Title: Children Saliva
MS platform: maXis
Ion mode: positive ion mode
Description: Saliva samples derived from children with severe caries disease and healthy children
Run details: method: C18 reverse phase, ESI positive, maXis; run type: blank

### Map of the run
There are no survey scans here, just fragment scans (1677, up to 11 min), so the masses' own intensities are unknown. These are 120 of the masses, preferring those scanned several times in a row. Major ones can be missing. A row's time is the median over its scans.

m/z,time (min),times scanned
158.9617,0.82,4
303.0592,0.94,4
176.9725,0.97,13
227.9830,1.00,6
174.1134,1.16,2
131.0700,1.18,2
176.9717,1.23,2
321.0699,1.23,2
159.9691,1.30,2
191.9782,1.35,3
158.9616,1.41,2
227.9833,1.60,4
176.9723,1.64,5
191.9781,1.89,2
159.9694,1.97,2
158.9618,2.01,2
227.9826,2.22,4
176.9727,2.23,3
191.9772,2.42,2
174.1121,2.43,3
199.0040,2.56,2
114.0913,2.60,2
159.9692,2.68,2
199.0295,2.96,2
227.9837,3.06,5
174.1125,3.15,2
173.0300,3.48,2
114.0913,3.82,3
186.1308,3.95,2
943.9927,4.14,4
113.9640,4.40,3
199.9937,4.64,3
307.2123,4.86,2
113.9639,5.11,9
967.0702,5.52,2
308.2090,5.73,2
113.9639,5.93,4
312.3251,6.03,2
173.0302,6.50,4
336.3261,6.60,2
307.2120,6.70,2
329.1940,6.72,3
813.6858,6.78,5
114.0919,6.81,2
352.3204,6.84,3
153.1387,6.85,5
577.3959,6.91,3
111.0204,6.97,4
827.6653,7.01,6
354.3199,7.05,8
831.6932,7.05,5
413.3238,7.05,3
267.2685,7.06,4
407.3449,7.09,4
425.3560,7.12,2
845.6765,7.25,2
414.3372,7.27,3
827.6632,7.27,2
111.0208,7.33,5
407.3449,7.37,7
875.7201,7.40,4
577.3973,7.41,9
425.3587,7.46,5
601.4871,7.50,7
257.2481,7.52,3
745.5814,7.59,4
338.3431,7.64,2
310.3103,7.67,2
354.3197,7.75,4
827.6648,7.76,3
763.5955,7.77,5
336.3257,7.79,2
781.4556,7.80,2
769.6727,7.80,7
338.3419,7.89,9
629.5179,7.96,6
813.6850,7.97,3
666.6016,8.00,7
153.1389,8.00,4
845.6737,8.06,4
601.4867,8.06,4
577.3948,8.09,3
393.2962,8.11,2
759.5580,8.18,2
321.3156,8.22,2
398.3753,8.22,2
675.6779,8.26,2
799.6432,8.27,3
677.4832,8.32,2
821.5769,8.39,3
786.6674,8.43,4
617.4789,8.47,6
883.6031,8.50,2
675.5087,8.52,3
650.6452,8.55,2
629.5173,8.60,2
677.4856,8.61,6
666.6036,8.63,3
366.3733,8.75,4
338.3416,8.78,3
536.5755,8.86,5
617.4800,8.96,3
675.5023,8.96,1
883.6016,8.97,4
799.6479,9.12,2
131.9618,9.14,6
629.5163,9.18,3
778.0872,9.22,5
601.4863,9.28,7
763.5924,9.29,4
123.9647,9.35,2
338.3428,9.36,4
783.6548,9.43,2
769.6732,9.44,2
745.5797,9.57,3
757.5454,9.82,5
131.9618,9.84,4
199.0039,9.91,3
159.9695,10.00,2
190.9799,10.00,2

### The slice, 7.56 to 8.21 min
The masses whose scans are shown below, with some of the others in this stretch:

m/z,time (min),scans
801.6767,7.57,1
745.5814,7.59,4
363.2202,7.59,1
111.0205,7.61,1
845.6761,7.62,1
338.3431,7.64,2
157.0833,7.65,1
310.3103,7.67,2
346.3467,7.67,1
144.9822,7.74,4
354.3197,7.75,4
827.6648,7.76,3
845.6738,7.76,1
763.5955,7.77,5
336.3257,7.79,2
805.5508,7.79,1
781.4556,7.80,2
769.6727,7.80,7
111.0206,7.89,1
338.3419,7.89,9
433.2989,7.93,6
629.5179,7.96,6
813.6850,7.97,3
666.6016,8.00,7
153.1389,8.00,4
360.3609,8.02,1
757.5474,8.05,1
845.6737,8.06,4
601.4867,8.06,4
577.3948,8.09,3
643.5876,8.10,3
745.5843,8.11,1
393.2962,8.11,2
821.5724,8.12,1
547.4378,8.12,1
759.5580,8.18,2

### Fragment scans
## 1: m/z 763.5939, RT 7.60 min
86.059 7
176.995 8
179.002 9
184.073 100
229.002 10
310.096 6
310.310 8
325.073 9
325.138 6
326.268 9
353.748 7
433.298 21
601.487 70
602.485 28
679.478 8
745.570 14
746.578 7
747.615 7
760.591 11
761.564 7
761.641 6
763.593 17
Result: Likely the lipid PC 33:1 (C41H80NO8P, [M+NH4]+).

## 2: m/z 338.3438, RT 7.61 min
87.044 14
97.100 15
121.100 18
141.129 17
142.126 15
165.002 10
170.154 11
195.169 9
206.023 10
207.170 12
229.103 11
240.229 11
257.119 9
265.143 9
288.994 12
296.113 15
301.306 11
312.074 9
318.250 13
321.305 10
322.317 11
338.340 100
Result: Tentative composition C22H44NO+. This scan alone may not settle the call.

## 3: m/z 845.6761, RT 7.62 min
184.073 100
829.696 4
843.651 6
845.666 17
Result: Tentative composition C47H94N2O8P+.
Assigned peaks:
  184.073 = C5H15NO4P+
  845.666 = C47H94N2O8P+ (precursor)

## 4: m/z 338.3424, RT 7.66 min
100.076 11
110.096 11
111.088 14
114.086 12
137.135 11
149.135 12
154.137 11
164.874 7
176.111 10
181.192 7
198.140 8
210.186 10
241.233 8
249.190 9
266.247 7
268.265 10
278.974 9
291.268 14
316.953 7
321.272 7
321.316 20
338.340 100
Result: Tentative composition C22H44NO+.

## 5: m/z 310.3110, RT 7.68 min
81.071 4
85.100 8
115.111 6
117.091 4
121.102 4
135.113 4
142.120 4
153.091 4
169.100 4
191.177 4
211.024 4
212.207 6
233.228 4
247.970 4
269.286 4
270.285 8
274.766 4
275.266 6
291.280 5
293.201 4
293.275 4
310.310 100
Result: Tentative composition C20H40NO+. This scan alone may not settle the call.

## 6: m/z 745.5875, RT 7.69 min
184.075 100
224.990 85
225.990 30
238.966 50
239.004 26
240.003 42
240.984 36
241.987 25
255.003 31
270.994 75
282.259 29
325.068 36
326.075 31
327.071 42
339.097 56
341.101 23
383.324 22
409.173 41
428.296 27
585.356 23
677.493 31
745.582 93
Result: A weak lead: SM 36:2;O3, C41H81N2O7P, [M+H]+.

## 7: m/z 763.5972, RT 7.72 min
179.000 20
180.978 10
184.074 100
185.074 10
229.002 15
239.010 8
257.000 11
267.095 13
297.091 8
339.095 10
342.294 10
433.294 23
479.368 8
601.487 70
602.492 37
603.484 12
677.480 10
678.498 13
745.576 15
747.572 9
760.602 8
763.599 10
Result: Likely the lipid PC 33:1 (C41H80NO8P, [M+NH4]+).
Assigned peaks:
  239.010 = C10H8O5P+
  602.492 = C34H69NO5P+
  763.599 = C41H84N2O8P+ (precursor)

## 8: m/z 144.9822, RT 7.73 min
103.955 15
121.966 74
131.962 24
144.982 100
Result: Likely iron adduct ion: FeC3H7NO2+. This scan alone may not settle the call.

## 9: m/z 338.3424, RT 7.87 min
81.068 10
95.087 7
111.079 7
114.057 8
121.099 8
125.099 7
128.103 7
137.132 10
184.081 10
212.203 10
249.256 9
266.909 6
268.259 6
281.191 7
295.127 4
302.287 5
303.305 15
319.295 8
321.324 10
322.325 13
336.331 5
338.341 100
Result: Tentative composition C22H44NO+.

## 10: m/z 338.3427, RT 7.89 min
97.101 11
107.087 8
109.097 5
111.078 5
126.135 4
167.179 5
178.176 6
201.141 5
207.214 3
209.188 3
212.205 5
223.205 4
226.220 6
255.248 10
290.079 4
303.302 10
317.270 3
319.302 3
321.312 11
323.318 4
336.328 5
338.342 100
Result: Composition C22H44NO+; not identified further.

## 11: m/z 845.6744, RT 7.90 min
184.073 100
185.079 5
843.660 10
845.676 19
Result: Ion C47H94N2O8P+, likely [M+NH4]+ of C47H90NO8P; structure open. Likely class: Glycerophospholipids.
Assigned peaks:
  184.073 = C5H15NO4P+
  845.676 = C47H94N2O8P+ (precursor)

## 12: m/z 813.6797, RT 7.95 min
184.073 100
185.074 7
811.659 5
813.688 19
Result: Ion C47H94N2O6P+, likely [M+H]+ of C47H93N2O6P; structure open. Likely class: Sphingolipids. This scan alone may not settle the call.
Assigned peaks:
  184.073 = C5H15NO4P+
  813.688 = C47H94N2O6P+ (precursor)

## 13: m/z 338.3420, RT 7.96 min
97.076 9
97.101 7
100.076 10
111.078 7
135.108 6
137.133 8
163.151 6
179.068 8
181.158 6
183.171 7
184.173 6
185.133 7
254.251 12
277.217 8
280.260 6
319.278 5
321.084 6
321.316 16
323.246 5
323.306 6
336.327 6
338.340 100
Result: Tentative composition C22H44NO+.

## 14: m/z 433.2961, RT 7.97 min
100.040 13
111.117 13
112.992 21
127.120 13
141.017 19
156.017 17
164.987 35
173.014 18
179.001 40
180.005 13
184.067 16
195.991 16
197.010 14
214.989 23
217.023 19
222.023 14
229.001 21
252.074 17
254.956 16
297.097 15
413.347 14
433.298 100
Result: Unknown.

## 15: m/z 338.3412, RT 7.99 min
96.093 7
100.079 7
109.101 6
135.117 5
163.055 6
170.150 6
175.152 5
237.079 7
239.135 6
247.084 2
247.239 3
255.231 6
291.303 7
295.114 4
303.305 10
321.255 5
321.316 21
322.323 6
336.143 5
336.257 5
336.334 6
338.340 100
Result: Tentative composition C22H44NO+.

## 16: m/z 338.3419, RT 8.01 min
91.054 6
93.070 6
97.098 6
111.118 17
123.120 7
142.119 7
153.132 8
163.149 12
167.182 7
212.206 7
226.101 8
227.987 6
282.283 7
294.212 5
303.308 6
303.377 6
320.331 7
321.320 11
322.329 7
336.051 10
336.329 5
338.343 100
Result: Composition C22H44NO+; not identified further.

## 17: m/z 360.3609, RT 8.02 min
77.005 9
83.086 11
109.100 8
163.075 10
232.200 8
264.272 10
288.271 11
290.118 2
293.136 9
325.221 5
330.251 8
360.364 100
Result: Unknown.

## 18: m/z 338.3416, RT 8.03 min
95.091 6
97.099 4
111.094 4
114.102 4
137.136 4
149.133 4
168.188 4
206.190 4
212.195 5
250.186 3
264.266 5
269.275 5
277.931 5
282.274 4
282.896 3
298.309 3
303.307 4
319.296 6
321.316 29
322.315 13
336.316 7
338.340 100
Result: Ion C22H44NO+, likely [M+H]+ of C22H43NO; structure open.

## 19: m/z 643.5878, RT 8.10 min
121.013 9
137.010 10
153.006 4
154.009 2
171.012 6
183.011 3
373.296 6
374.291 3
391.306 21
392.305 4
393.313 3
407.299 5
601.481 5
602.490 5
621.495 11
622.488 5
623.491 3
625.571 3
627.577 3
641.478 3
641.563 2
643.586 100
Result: Tentative composition C39H79O6+.

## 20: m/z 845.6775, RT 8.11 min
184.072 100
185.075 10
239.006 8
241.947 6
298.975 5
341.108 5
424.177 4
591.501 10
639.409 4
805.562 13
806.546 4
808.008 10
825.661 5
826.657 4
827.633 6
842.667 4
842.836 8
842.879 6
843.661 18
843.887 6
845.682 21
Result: Tentative composition C47H94N2O8P+.
Assigned peaks:
  184.072 = C5H15NO4P+
  591.501 = C37H67O5+
  845.682 = C47H94N2O8P+ (precursor)

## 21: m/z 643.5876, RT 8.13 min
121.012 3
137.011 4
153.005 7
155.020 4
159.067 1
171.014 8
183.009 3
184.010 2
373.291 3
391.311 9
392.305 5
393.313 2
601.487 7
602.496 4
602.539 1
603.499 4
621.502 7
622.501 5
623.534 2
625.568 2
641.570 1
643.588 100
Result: Tentative composition C39H79O6+. This scan alone may not settle the call.

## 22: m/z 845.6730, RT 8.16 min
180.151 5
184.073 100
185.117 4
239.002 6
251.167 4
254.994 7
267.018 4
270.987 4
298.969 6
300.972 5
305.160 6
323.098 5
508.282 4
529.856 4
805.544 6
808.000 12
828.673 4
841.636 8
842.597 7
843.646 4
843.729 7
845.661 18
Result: Tentative composition C47H94N2O8P+.
Assigned peaks:
  184.073 = C5H15NO4P+
  185.117 = C10H17O3+

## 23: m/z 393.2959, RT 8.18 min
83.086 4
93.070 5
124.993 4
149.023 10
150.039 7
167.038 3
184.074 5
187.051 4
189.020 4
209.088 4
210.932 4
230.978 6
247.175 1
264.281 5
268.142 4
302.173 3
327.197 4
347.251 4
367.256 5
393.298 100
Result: Unknown.

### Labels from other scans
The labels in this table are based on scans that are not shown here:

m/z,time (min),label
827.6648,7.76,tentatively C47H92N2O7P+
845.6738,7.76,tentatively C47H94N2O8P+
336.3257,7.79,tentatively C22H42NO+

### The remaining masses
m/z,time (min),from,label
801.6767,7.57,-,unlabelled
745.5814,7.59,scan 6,"tentatively SM 36:2;O3, C41H81N2O7P [M+H]+"
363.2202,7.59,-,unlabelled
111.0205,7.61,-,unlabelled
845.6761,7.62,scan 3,tentatively C47H94N2O8P+
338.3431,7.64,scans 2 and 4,tentatively C22H44NO+
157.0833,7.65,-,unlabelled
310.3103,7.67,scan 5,tentatively C20H40NO+
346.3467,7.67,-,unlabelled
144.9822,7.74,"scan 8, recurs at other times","probably an iron adduct ion (perhaps background, or a peak's tail)"
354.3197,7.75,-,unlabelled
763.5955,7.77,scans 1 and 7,"likely PC 33:1, C41H80NO8P [M+NH4]+"
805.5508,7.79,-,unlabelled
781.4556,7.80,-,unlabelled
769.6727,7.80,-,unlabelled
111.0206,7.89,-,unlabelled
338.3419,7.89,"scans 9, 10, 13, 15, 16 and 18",probably C22H43NO [M+H]+
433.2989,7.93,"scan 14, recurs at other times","unlabelled (perhaps background, or a peak's tail)"
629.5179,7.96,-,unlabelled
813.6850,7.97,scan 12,probably C47H93N2O6P [M+H]+
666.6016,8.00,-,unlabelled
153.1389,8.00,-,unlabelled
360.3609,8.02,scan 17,unlabelled
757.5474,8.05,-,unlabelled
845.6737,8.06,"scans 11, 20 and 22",probably C47H90NO8P [M+NH4]+
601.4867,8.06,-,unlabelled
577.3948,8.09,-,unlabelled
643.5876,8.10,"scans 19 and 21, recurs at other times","tentatively C39H79O6+ (perhaps background, or a peak's tail)"
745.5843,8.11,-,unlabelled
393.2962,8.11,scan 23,unlabelled
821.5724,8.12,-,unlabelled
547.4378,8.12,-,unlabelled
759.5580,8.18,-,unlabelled